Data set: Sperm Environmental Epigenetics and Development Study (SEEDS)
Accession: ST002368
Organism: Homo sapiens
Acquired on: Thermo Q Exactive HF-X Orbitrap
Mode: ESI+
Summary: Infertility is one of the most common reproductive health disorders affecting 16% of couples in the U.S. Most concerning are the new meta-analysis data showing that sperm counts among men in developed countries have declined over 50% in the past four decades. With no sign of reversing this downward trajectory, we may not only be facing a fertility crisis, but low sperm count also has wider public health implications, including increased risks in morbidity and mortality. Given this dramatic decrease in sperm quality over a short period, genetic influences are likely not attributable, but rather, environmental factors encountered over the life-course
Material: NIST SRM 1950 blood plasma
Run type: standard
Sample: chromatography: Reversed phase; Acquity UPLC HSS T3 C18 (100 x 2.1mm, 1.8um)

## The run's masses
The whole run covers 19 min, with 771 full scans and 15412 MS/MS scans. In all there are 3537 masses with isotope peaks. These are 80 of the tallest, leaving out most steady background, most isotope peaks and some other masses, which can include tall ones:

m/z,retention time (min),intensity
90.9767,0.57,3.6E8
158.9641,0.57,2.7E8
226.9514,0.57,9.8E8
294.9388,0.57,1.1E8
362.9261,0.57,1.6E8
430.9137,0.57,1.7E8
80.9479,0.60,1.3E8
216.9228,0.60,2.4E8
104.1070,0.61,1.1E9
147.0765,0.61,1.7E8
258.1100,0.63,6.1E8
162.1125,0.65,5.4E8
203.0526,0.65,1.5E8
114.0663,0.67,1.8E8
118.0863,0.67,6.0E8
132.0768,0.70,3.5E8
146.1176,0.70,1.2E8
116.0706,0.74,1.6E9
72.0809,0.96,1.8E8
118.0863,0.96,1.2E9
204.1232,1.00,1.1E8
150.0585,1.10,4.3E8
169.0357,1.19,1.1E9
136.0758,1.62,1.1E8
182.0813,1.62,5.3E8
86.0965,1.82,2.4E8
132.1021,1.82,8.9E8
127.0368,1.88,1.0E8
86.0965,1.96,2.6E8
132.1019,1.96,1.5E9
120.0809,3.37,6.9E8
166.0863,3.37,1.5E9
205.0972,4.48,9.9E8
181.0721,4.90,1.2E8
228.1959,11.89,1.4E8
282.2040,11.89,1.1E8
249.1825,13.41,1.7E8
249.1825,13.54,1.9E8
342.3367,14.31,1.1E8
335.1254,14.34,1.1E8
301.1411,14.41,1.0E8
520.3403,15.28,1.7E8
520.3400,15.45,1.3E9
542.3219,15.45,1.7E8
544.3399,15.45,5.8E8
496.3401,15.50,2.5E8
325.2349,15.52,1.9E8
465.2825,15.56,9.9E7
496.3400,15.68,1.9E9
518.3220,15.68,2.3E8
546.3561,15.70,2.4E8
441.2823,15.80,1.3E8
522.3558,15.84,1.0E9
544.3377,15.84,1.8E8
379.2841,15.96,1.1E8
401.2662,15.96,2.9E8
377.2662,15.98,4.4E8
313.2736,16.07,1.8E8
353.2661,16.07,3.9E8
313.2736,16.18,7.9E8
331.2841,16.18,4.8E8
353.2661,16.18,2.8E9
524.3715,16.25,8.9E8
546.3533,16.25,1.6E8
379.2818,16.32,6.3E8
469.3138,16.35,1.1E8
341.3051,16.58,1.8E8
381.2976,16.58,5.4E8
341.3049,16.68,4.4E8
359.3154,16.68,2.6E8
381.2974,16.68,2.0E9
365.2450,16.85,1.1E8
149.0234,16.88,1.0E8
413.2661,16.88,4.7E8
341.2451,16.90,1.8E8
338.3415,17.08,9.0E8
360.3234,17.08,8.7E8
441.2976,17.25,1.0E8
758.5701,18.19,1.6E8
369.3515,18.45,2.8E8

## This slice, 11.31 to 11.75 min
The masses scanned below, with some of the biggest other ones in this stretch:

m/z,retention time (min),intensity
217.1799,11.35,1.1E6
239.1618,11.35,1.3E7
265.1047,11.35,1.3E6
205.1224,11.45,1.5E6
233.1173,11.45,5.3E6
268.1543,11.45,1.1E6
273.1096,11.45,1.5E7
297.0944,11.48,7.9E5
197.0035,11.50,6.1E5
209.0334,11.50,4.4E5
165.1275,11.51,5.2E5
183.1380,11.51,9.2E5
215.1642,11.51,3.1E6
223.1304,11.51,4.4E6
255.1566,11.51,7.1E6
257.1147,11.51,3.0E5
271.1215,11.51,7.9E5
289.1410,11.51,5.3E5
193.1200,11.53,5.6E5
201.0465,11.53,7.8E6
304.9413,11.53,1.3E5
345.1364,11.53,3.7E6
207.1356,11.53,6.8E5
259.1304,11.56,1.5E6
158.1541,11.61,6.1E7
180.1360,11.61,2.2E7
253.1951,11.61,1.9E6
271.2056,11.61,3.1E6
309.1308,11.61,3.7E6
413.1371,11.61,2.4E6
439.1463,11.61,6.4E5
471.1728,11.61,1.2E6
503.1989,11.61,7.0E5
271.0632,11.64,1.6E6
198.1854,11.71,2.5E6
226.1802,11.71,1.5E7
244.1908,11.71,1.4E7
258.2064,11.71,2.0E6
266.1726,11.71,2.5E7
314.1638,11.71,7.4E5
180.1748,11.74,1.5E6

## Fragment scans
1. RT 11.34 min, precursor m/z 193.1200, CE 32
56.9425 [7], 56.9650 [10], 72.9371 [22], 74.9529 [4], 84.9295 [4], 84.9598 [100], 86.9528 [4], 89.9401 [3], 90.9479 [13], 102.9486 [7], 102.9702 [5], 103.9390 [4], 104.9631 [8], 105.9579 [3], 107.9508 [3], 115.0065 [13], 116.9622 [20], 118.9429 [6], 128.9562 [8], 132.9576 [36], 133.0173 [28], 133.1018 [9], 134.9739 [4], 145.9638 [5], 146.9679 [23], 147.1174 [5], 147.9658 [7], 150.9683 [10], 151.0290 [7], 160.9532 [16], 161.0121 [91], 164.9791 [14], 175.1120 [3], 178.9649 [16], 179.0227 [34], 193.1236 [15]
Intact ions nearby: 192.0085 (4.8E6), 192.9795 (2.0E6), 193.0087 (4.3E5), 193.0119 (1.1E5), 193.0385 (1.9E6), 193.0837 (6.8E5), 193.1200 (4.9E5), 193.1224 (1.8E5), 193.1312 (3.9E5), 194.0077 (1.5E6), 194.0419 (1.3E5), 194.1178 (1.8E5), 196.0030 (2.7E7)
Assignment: No annotation. The spectrum may be mixed.

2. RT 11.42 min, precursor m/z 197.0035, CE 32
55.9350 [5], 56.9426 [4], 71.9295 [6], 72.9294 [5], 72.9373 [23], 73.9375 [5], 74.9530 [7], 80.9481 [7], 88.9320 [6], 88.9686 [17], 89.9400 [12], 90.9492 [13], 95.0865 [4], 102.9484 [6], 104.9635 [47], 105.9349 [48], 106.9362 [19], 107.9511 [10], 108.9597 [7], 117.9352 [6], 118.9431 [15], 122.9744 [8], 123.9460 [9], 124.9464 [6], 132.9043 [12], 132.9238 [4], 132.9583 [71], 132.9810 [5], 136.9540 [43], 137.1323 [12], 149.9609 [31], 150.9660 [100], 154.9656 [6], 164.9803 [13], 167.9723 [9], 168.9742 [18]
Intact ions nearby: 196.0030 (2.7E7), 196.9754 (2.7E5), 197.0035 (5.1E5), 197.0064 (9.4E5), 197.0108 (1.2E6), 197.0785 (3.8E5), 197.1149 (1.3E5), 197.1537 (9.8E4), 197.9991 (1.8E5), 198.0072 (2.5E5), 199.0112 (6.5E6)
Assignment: Reads as inorganic or metal-containing ion. The spectrum may be mixed.

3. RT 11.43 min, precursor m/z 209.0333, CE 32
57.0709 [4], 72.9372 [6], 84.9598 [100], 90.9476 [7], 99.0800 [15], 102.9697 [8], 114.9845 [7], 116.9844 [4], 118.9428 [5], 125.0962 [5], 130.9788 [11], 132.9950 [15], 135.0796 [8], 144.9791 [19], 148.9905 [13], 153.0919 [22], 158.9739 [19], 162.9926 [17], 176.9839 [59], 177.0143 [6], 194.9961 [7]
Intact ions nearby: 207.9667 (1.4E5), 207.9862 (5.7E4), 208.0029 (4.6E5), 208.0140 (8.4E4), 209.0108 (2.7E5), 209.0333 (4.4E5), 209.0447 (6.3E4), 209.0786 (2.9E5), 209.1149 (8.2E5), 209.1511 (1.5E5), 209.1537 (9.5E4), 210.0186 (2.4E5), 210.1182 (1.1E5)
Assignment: Reads as inorganic or metal-containing ion. The spectrum may be mixed.

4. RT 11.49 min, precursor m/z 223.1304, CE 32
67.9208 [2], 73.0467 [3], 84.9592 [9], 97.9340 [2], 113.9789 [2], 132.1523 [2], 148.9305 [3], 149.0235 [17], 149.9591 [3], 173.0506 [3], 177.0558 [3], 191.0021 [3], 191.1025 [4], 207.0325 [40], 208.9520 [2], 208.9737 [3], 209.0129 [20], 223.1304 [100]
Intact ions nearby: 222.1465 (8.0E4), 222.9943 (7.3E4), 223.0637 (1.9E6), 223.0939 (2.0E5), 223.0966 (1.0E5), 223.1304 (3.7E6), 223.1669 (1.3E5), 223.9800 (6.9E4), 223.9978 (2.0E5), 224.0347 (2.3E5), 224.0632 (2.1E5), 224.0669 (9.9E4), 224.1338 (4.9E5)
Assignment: Reads as siloxane background ion.

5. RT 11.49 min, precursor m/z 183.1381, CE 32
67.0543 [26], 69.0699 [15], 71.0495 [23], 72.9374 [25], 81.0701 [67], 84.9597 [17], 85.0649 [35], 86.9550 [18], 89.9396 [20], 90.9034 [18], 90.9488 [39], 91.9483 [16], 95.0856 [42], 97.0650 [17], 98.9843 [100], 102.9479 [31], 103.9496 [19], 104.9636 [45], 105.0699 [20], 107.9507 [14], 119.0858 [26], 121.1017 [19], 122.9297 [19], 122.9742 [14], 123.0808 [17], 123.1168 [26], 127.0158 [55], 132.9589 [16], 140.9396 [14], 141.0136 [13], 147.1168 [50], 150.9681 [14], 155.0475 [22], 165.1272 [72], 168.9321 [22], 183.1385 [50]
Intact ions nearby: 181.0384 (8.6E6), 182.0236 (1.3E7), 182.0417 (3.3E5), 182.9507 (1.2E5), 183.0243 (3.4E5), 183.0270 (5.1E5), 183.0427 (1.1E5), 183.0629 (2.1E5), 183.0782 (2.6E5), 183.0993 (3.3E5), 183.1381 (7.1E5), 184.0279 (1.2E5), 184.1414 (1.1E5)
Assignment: Ion formula C11H19O2+; adduct and structure open. The spectrum may be mixed.

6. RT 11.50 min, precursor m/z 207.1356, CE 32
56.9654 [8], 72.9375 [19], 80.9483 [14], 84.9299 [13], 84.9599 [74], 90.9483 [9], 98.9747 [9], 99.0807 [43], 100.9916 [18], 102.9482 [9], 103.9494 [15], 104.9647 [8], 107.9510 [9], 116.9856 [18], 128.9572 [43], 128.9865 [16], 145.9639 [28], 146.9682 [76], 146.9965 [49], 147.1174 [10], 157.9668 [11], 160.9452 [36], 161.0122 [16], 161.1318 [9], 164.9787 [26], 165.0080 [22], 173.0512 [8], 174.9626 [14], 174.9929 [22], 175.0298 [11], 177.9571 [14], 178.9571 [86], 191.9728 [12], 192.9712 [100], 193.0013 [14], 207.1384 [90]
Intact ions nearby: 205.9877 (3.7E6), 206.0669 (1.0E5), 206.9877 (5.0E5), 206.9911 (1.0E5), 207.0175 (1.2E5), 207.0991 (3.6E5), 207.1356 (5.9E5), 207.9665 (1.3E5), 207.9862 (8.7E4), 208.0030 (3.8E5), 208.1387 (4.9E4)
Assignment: By mass alone: 99.0807 C6H11O+. The spectrum may be mixed.

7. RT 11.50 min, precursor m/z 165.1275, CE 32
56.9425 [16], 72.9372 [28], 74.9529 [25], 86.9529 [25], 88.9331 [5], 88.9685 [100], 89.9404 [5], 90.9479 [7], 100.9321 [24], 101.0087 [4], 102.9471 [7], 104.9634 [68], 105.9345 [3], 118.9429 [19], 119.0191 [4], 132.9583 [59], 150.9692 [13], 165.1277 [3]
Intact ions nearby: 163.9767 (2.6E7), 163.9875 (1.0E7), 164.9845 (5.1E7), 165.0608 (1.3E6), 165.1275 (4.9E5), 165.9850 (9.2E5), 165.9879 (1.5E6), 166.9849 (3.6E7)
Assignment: Ion formula C11H17O+; adduct and structure open. Another ion of the same compound would help confirm this. Some main peaks are unassigned, so the spectrum may be mixed. The spectrum may be mixed.

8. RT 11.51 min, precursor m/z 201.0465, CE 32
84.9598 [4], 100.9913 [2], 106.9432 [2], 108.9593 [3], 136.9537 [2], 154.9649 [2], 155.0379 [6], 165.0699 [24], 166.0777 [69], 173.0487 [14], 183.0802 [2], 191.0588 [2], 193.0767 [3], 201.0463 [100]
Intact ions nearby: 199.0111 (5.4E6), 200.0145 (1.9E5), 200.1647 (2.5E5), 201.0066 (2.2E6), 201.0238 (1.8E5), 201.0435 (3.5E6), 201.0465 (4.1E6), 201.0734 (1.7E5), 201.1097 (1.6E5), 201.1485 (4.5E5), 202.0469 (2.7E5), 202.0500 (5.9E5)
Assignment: Tentative composition C13H10Cl+. This spectrum alone may not be enough to confirm it. The spectrum may be mixed.
Peak formulas, by exact mass: m/z 201.0463 precursor | m/z 166.0777 C13H10+• | m/z 165.0699 C13H9+ (loss of HCl)
Chance of each structure for C13H11ClO [M+H-H2O]+: 4-Chlorobenzhydrol, OC(c1ccccc1)c1ccc(Cl)cc1 39% | something else 61%

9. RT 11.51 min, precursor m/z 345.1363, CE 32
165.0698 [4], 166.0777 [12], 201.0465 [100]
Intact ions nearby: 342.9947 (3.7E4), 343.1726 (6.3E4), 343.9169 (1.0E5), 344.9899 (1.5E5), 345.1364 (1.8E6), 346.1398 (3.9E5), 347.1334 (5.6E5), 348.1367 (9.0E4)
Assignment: Likely De(carboxymethoxy) cetirizine acetic acid, O=C(O)CN1CCN(C(c2ccccc2)c2ccc(Cl)cc2)CC1 (C19H21ClN2O2, [M+H]+). Likely class: Benzene and substituted derivatives.
Peak formulas, by exact mass: m/z 201.0465 C13H10Cl+ from *C(c1ccccc1)c1ccc(Cl)cc1 | m/z 166.0777 C13H10+• | m/z 165.0698 C13H9+
Chance of each structure for C19H21ClN2O2 [M+H]+: De(carboxymethoxy) cetirizine acetic acid, O=C(O)CN1CCN(C(c2ccccc2)c2ccc(Cl)cc2)CC1 73% | something else 27%

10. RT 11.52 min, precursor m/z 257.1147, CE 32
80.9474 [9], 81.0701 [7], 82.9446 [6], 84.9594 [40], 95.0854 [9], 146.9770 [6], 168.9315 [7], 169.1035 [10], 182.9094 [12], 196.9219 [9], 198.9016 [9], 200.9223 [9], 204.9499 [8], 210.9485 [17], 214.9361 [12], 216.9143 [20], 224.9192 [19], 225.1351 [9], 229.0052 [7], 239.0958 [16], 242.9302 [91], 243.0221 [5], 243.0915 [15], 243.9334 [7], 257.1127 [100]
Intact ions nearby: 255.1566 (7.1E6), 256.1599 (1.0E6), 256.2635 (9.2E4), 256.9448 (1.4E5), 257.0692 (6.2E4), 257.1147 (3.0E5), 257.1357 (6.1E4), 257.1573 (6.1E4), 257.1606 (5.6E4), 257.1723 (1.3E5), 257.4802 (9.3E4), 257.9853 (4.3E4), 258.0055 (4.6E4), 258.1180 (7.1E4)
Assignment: Reads as inorganic or metal-containing ion. The spectrum may be mixed.

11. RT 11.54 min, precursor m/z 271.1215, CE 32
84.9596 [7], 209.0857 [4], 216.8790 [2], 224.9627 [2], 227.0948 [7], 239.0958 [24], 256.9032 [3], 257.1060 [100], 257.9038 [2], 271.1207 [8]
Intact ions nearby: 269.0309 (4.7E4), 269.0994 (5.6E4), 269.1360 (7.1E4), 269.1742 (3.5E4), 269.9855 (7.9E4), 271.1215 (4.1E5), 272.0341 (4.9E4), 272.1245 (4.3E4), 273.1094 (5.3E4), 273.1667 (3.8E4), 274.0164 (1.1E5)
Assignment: Reads as metal adduct ion.

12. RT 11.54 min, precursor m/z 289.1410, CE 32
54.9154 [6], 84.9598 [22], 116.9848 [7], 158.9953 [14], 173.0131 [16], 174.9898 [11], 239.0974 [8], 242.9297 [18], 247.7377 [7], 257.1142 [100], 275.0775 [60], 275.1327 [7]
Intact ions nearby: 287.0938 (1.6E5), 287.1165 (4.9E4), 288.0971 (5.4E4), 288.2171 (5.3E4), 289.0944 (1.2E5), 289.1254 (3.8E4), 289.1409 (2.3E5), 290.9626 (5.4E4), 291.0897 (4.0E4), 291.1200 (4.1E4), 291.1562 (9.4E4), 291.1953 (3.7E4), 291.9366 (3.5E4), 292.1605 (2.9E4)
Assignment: Tentative composition C15H22NaO4+.

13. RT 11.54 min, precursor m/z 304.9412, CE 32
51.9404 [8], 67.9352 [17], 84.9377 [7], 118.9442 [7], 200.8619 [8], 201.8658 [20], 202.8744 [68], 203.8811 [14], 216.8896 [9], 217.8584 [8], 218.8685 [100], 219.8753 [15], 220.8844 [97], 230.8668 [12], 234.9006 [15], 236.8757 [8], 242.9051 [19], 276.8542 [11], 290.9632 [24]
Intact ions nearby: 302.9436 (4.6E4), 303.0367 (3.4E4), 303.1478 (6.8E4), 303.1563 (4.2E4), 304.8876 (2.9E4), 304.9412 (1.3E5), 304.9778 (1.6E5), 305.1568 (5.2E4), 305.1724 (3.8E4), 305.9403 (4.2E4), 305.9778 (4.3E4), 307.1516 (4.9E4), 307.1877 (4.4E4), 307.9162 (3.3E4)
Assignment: Reads as inorganic or metal-containing ion. The spectrum may be mixed.

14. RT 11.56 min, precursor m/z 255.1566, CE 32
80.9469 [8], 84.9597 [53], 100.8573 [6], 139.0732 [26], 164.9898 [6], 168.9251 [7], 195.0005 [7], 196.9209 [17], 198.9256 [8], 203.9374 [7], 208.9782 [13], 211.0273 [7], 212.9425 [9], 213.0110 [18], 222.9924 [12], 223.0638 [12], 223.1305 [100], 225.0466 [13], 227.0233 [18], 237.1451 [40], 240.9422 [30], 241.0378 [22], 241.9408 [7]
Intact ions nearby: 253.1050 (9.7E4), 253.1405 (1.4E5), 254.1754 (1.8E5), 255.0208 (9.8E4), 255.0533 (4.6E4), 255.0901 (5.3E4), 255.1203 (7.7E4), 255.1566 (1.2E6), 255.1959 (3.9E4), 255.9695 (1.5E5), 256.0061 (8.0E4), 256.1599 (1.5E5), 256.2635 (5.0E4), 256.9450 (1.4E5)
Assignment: Precursor loses H2O to 237.1451, CH4O to 223.1305.

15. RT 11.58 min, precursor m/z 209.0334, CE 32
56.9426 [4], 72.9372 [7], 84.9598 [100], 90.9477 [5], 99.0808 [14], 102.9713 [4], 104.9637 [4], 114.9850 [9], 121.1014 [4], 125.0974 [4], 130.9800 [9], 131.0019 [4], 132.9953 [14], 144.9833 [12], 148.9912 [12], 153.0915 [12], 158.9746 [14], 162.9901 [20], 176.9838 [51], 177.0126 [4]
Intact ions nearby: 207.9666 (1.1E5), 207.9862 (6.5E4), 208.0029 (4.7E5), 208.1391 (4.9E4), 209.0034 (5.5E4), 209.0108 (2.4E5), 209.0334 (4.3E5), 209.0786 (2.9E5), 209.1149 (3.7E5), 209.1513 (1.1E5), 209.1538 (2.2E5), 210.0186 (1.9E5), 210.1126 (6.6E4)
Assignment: Reads as inorganic or metal-containing ion. The spectrum may be mixed.

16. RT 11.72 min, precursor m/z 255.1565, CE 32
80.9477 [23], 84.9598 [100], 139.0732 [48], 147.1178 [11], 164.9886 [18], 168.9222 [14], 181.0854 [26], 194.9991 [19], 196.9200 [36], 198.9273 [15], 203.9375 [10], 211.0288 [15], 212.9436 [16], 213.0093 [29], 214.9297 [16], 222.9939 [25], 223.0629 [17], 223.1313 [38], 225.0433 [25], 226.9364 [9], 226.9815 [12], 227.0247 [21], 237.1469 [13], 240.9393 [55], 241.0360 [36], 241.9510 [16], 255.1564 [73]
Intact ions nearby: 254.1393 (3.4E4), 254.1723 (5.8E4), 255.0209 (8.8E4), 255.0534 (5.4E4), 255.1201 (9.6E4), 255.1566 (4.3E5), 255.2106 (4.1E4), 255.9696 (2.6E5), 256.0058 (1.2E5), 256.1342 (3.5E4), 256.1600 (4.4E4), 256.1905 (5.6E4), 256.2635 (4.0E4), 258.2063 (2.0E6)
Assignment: Precursor loses H2O to 237.1469, CH4O to 223.1313.

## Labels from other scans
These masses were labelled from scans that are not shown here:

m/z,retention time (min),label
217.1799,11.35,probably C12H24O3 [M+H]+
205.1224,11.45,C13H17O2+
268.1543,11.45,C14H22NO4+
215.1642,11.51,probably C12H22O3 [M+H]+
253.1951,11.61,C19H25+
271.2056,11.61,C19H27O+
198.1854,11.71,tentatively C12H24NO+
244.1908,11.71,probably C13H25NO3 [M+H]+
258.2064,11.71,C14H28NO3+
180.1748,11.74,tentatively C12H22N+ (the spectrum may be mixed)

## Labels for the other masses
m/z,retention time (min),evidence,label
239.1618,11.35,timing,probably [M+Na]+ of the molecule that gives 217.1799 (C12H24O3)
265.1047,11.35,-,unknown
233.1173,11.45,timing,probably [M+H-H2O]+ of the molecule that gives 268.1543 (C14H18O4)
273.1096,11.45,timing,probably [M+Na]+ of the molecule that gives 268.1543 (C14H18O4)
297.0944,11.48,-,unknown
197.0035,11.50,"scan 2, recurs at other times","probably an inorganic or metal-containing ion (perhaps background, or a peak's tail)"
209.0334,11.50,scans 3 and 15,probably an inorganic or metal-containing ion
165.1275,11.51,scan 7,probably C11H17O+ (the spectrum may be mixed)
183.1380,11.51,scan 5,probably C11H19O2+ (the spectrum may be mixed)
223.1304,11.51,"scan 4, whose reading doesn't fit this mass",unknown
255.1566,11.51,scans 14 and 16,unknown
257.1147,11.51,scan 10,probably an inorganic or metal-containing ion
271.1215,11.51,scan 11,probably a metal adduct ion
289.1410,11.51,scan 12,tentatively C15H22NaO4+
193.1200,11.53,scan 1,unknown
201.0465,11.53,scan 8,tentatively C13H10Cl+ (the spectrum may be mixed)
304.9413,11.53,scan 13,probably an inorganic or metal-containing ion
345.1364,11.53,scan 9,"likely De(carboxymethoxy) cetirizine acetic acid, C19H21ClN2O2 [M+H]+"
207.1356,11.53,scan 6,unknown
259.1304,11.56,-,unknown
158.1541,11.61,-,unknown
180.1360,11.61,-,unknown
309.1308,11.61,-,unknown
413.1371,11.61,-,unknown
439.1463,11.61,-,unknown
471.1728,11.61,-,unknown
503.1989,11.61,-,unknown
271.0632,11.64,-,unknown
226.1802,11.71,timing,probably [M+H-H2O]+ of the molecule that gives 244.1908 (C13H25NO3)
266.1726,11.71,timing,probably [M+Na]+ of the molecule that gives 244.1908 (C13H25NO3)
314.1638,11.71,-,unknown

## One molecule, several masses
- At 11.35 min, 2 masses probably come from one molecule, C12H24O3: 217.1799 [M+H]+ and 239.1618 [M+Na]+.
- At 11.45 min, 3 masses probably come from one molecule, C14H18O4: 268.1543 [M+NH4]+, 273.1096 [M+Na]+ and 233.1173 [M+H-H2O]+.
- At 11.71 min, 3 masses probably come from one molecule, C13H25NO3: 244.1908 [M+H]+, 266.1726 [M+Na]+ and 226.1802 [M+H-H2O]+.